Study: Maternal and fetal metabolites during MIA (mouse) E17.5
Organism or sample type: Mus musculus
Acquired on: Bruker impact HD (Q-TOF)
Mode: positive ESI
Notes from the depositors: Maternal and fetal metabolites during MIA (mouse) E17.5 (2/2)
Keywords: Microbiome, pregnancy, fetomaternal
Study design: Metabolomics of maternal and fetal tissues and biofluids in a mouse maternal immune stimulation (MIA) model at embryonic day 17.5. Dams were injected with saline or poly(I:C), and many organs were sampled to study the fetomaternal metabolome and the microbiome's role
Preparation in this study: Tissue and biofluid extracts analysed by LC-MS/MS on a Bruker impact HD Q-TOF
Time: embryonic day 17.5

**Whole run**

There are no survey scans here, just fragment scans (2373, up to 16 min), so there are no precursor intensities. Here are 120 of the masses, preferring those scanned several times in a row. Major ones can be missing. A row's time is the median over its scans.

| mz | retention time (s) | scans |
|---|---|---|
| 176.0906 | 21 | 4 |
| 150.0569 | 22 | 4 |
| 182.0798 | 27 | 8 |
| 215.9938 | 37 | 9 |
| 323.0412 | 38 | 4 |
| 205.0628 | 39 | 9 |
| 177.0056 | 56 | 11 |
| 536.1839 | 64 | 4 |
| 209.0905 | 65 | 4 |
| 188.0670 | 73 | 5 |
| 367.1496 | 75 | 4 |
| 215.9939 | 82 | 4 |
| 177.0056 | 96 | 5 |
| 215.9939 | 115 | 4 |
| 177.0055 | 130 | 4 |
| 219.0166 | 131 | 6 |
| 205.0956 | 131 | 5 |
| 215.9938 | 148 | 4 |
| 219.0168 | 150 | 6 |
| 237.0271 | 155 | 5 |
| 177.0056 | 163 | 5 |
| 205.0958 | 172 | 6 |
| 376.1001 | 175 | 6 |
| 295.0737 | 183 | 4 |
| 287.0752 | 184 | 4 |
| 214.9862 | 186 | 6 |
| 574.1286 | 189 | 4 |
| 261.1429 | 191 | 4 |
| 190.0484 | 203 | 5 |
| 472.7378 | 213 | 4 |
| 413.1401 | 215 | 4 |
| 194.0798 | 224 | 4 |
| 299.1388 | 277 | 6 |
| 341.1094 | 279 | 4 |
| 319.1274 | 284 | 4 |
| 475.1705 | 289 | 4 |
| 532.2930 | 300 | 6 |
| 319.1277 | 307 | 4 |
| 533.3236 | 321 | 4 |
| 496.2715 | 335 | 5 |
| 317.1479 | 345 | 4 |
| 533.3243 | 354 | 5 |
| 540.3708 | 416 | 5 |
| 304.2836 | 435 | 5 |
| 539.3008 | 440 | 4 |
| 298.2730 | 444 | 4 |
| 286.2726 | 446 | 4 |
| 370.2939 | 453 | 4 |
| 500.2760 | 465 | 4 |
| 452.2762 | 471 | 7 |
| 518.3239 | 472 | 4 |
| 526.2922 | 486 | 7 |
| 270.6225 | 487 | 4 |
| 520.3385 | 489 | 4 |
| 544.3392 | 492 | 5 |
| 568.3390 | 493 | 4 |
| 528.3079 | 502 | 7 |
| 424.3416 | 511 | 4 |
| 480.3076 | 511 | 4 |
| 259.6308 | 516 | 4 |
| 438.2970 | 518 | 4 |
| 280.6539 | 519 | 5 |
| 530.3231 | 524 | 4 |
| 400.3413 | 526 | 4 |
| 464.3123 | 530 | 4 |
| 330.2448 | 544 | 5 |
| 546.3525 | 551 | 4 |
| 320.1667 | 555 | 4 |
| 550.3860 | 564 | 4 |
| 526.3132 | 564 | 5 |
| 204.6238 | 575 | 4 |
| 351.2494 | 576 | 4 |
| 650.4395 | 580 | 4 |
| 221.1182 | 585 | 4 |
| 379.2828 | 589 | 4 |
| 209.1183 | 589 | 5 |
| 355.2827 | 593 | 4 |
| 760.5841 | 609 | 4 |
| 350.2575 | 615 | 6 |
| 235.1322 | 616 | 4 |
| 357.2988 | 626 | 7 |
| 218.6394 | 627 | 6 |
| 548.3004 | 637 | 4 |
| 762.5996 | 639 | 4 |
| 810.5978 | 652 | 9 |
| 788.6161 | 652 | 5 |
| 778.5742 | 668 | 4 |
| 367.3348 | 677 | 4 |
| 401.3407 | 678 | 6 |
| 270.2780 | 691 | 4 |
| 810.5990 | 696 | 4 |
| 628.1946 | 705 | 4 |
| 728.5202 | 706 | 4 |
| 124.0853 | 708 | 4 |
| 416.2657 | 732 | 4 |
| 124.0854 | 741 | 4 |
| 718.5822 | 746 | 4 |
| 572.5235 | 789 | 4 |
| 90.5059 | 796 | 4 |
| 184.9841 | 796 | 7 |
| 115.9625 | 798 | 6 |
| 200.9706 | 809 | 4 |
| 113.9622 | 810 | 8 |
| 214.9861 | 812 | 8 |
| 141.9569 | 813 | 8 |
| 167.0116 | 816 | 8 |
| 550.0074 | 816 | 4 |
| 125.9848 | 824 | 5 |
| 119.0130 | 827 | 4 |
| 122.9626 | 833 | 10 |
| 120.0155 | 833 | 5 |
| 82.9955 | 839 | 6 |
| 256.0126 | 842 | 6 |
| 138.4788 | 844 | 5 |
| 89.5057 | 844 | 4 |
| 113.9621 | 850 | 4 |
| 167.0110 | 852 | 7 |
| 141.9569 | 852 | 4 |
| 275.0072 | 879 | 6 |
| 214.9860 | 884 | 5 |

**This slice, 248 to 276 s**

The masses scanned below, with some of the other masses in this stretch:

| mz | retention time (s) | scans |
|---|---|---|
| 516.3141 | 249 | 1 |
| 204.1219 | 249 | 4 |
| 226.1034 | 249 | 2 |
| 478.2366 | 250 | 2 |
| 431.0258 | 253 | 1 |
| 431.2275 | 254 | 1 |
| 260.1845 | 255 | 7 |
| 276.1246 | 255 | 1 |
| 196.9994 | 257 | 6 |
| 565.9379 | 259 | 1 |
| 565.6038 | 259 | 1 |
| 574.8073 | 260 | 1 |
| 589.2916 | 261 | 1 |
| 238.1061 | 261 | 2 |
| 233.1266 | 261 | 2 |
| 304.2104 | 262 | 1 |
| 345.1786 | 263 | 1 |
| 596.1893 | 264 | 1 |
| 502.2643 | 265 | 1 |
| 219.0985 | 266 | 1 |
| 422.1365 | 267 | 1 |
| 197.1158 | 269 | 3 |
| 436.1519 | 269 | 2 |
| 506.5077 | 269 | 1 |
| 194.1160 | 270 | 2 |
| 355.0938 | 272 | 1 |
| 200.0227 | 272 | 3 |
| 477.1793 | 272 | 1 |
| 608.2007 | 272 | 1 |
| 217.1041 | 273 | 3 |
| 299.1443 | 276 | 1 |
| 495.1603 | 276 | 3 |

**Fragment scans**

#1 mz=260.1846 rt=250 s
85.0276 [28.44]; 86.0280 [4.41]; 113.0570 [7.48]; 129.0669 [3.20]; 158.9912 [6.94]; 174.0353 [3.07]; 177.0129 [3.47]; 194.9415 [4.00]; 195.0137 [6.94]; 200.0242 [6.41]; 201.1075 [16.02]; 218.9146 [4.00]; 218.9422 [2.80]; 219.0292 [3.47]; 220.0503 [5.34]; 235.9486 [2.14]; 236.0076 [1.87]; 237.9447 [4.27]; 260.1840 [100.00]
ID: Ion formula probably C13H26NO4+.

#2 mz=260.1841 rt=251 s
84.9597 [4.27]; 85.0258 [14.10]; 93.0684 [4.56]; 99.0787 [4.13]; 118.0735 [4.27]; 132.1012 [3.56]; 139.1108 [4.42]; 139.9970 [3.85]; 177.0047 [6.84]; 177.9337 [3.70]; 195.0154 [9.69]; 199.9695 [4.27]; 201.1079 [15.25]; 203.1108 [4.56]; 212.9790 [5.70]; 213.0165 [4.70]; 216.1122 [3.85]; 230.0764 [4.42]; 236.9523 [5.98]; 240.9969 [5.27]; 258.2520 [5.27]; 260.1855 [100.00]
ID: Ion formula probably C13H26NO4+. A better scan would help confirm this.

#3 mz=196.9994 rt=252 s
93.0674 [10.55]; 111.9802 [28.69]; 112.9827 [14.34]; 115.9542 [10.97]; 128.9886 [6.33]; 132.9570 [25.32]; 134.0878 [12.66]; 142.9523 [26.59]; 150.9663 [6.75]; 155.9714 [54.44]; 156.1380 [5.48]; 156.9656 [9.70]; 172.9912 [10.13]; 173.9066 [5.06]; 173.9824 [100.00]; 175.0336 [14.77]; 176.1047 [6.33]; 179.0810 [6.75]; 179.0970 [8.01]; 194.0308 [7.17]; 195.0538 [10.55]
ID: Likely inorganic or metal-containing ion. (p = 0.80)

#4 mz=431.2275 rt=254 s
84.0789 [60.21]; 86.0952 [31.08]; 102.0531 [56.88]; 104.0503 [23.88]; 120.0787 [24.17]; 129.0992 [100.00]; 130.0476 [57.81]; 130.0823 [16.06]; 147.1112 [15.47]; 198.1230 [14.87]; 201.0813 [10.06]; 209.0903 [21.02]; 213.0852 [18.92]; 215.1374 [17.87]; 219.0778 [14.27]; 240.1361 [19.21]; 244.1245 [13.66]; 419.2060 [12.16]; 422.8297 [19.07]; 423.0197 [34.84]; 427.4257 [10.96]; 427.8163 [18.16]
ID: Low-mass fragments fit 147.1112 C6H15N2O2+, 102.0531 C4H8NO2+, 86.0952 C5H12N+, 84.0789 C5H10N+. No confident formula. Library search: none.

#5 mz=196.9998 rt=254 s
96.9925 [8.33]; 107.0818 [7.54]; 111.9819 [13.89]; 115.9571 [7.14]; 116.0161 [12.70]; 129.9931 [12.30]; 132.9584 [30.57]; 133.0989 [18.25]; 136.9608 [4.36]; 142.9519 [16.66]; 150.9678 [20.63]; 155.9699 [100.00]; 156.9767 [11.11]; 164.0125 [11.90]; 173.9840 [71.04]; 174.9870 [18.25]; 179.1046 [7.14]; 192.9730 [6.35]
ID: Likely inorganic or metal-containing ion. (p = 0.80)

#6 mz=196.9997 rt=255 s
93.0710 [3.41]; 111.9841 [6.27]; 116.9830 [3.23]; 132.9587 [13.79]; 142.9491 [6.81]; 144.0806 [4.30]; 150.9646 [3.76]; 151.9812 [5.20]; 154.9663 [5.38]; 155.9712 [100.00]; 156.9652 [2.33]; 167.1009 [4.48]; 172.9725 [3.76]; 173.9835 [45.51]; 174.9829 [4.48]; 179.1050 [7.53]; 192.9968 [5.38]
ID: Likely inorganic or metal-containing ion. (p = 0.80)

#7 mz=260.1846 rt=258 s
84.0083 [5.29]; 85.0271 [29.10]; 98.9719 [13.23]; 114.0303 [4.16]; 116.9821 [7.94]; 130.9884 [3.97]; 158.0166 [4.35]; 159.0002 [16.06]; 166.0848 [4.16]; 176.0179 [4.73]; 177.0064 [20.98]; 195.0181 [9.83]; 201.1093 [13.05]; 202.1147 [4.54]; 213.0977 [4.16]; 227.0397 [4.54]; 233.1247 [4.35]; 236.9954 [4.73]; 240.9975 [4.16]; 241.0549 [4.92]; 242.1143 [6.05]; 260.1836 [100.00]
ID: Ion formula probably C13H26NO4+.

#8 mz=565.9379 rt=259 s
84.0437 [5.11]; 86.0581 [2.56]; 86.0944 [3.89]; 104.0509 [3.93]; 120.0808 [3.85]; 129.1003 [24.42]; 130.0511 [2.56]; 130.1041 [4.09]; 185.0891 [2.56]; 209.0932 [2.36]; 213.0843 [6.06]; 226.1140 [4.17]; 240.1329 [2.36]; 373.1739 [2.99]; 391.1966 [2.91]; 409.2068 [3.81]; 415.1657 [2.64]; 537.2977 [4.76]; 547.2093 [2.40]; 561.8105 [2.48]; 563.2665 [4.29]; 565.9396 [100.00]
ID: Low-mass fragments fit 120.0808 C8H10N+, 86.0581 C4H8NO+, 84.0437 C4H6NO+. No confident formula. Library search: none.

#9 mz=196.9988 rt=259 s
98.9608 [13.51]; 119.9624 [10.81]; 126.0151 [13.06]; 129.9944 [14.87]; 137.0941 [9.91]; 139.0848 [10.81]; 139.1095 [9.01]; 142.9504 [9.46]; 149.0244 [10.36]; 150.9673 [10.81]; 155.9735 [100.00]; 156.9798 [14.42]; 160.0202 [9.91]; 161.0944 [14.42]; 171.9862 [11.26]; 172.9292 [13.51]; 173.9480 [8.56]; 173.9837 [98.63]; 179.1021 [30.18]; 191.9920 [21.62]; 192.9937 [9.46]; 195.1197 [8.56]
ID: Likely inorganic or metal-containing ion. A better scan would help confirm this. (p = 0.77)

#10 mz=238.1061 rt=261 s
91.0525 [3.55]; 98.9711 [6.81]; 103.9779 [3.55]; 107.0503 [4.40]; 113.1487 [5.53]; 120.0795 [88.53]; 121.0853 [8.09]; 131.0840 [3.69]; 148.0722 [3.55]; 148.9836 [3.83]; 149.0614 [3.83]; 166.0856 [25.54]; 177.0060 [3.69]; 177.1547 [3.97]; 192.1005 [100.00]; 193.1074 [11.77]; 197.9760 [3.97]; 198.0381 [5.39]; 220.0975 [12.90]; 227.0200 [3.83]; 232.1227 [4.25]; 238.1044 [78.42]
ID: Tentatively N-lactoyl-phenylalanine, CC(O)C(=O)NC(Cc1ccccc1)C(=O)O (C12H15NO4, [M+H]+). (p = 0.59).
Peak assignments: m/z 120.0795 C8H10N+ | m/z 166.0856 C9H12NO2+ (loss of C3H4O2) | m/z 192.1005 C11H14NO2+ (loss of CH2O2) | m/z 193.1074 C11H15NO2+• | m/z 238.1044 C12H16NO4+ precursor
Ranked candidates for C12H15NO4 [M+H]+: N-lactoyl-phenylalanine, CC(O)C(=O)NC(Cc1ccccc1)C(=O)O, p=0.59 | 3-hydroxypropionyl phenylalanine, O=C(CCO)NC(Cc1ccccc1)C(=O)O, p=0.07 | something else, p=0.34

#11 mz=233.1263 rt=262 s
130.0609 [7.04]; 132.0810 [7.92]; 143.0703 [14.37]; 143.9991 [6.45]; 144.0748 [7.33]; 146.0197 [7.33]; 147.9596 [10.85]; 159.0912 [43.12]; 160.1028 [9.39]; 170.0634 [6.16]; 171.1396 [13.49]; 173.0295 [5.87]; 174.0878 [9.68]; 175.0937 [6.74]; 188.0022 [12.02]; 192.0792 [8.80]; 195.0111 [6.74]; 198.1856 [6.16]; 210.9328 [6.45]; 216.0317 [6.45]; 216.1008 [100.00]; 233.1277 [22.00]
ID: Tentatively Tryptophan ethyl ester, CCOC(=O)C(N)Cc1c[nH]c2ccccc12 or a related isomer (C13H16N2O2, [M+H]+). (p = 0.58).
Peak assignments: m/z 159.0912 C10H11N2+ (loss of C3H6O2) | m/z 216.1008 C13H14NO2+ (loss of NH3) | m/z 233.1277 C13H17N2O2+ precursor
Ranked candidates for C13H16N2O2 [M+H]+: Tryptophan ethyl ester, CCOC(=O)C(N)Cc1c[nH]c2ccccc12, p=0.34 | ethyl 2-amino-3-(1H-indol-4-yl)propanoate, CCOC(=O)C(N)Cc1cccc2[nH]ccc12, p=0.03 | something else, p=0.63

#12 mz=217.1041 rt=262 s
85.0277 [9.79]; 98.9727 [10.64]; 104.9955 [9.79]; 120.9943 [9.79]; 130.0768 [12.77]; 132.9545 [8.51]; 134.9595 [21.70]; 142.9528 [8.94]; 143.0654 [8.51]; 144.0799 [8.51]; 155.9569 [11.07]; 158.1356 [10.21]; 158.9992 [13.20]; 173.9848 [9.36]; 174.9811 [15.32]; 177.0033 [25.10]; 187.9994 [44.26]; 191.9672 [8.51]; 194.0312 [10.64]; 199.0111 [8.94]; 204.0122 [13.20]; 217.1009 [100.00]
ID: No confident formula. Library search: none.

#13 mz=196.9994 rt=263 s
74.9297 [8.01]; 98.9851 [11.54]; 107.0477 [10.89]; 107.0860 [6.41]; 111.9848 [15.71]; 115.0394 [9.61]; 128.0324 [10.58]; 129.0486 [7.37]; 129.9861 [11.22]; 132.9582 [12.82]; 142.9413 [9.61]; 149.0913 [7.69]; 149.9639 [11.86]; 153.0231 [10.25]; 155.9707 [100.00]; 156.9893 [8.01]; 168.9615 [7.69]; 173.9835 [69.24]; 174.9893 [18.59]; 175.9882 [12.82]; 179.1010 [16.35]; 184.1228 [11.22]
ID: Likely inorganic or metal-containing ion. A better scan would help confirm this. (p = 0.76)

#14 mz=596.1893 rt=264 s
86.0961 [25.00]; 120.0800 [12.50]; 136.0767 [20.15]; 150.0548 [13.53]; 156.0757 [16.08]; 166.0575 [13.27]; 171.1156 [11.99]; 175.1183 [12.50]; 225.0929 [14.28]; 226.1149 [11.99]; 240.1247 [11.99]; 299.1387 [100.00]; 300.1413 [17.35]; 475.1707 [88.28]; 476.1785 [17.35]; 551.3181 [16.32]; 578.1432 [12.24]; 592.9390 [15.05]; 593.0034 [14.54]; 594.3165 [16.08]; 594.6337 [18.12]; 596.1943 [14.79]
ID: Low-mass fragments fit 171.1156 C13H15+, 120.0800 C8H10N+, 86.0961 C5H12N+. No confident formula. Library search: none.

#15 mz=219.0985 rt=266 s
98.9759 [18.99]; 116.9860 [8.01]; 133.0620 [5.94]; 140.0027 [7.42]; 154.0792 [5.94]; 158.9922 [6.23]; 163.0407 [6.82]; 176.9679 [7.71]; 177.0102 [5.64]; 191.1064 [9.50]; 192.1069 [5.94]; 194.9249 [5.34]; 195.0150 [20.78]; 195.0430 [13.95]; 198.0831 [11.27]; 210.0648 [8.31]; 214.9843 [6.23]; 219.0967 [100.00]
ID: The ion is C11H16NaO3+. Another ion of the same compound would help confirm this.

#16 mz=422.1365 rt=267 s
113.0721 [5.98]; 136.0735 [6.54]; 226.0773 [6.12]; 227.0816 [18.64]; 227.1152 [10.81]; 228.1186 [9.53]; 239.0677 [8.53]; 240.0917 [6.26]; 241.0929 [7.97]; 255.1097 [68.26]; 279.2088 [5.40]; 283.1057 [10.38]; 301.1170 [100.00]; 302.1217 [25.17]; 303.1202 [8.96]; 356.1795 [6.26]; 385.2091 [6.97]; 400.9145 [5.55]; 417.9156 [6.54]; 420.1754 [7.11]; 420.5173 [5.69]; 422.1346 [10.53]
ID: C19H24N3O6S+; most likely C19H23N3O6S as [M+H]+. No structure assigned. (p = 0.71).
Peak assignments: m/z 136.0735 C8H10NO+ | m/z 227.0816 C10H15N2O2S+ | m/z 227.1152 C14H15N2O+ | m/z 255.1097 C15H15N2O2+ | m/z 283.1057 C16H15N2O3+ | m/z 422.1346 C19H24N3O6S+ precursor

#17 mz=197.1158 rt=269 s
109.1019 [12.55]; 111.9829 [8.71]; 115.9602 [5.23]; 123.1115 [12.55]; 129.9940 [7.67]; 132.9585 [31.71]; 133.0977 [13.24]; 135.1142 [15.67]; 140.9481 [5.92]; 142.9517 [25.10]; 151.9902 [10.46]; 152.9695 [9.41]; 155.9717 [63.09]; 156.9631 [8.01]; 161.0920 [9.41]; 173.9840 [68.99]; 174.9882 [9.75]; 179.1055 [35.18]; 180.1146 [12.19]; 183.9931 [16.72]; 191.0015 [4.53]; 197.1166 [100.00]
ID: The ion is C11H17O3+. Much of the strong signal is not assigned to this ion.

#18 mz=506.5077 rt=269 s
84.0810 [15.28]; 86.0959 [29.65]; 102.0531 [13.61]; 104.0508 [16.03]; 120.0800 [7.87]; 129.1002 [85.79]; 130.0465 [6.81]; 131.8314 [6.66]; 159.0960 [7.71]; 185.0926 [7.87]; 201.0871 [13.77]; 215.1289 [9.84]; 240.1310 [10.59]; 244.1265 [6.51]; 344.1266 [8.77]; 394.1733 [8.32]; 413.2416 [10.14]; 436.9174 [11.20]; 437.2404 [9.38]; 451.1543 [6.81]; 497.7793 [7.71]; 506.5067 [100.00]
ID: Low-mass fragments fit 120.0800 C8H10N+, 102.0531 C4H8NO2+, 86.0959 C5H12N+, 84.0810 C5H10N+. No confident formula. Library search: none.

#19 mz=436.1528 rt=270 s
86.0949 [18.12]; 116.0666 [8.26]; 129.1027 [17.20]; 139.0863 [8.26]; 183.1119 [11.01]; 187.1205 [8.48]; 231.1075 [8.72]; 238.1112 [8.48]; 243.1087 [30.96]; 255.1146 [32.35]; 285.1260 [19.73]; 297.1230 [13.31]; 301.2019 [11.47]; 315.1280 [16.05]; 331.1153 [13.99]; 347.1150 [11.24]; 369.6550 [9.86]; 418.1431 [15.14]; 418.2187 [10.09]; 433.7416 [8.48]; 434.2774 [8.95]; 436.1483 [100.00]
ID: Low-mass fragments fit 139.0863 C7H11N2O+, 86.0949 C5H12N+. Tentative formulas, best first: C21H22N7O2S+ 0.09. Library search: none.

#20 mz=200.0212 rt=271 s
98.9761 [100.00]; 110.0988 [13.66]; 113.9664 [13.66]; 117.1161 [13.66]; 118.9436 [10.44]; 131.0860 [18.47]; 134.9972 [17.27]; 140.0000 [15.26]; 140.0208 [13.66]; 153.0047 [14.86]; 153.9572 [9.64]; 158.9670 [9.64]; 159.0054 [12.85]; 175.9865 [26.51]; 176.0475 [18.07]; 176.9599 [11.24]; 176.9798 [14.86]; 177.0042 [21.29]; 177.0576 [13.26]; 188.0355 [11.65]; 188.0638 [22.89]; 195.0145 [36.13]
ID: Likely calcium adduct ion: CaC6H10NO4+. A better scan would help confirm this. (p = 0.94)

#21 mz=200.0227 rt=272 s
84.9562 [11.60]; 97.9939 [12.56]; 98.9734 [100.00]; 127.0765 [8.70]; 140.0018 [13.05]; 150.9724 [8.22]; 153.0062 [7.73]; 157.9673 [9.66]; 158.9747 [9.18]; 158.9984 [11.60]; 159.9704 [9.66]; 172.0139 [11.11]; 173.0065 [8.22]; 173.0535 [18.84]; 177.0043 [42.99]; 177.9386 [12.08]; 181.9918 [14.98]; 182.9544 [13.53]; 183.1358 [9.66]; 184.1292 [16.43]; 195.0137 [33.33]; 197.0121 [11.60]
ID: Likely calcium adduct ion: CaC6H10NO4+. A better scan would help confirm this. (p = 0.95)

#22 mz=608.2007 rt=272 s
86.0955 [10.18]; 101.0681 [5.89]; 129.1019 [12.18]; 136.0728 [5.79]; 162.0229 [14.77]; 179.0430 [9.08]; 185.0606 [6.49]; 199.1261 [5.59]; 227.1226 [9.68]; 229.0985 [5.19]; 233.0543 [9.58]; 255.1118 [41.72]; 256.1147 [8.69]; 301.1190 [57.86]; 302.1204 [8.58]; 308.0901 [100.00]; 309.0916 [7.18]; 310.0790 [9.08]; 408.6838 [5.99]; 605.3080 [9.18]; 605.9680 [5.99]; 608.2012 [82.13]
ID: Formula only (level 4): C24H27F2N9O8, [M+H]+.
Peak assignments: m/z 86.0955 C5H12N+ | m/z 129.1019 C6H13N2O+ | m/z 162.0229 C5H4F2N2O2+• | m/z 199.1261 C12H17F2+ | m/z 608.2012 C24H28F2N9O8+ precursor

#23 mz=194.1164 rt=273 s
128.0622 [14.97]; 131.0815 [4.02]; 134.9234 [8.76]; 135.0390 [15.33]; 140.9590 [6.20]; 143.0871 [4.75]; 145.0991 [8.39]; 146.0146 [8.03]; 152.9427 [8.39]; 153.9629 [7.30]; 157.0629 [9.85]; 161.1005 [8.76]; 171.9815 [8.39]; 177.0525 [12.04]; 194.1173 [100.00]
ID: Ion formula probably C11H16NO2+. A better scan would help confirm this.

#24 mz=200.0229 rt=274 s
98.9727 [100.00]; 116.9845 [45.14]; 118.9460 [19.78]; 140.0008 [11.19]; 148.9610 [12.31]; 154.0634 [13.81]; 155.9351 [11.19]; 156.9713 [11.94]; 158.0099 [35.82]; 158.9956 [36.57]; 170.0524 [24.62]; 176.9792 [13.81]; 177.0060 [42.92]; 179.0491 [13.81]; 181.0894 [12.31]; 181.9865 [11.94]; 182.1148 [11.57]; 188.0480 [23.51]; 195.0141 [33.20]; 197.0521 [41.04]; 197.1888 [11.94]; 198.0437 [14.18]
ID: Likely calcium adduct ion: CaC6H10NO4+. A better scan would help confirm this. (p = 0.95)

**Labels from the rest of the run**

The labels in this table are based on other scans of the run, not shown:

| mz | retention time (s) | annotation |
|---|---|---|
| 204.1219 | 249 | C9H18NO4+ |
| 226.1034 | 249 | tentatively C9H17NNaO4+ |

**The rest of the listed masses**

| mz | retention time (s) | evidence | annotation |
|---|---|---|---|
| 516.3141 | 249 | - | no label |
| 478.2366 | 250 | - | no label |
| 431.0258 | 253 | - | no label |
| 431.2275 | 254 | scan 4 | no label |
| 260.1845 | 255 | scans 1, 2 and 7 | tentatively C13H26NO4+ |
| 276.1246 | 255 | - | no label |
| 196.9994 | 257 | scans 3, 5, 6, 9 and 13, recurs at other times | probably an inorganic or metal-containing ion (perhaps background, or a peak's tail) |
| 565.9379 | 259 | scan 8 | no label |
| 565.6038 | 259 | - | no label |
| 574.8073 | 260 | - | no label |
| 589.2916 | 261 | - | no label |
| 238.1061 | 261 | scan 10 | tentatively N-lactoyl-phenylalanine, C12H15NO4 [M+H]+ |
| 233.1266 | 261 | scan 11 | tentatively Tryptophan ethyl ester or an isomer, C13H16N2O2 [M+H]+ |
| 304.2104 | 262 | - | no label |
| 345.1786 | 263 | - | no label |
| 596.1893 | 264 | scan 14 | no label |
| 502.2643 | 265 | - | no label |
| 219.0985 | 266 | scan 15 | probably C11H16NaO3+ |
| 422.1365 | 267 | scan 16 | probably C19H23N3O6S [M+H]+ |
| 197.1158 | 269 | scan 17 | probably C11H17O3+ (the spectrum may be mixed) |
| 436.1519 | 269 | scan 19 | no label |
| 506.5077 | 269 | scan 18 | no label |
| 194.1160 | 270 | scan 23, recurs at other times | tentatively C11H16NO2+ (perhaps background, or a peak's tail) |
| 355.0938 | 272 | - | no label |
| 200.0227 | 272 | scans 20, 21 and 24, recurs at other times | probably a calcium adduct ion (perhaps background, or a peak's tail) |
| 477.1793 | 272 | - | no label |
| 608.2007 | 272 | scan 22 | probably C24H27F2N9O8 [M+H]+ |
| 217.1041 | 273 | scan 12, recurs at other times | no label (perhaps background, or a peak's tail) |
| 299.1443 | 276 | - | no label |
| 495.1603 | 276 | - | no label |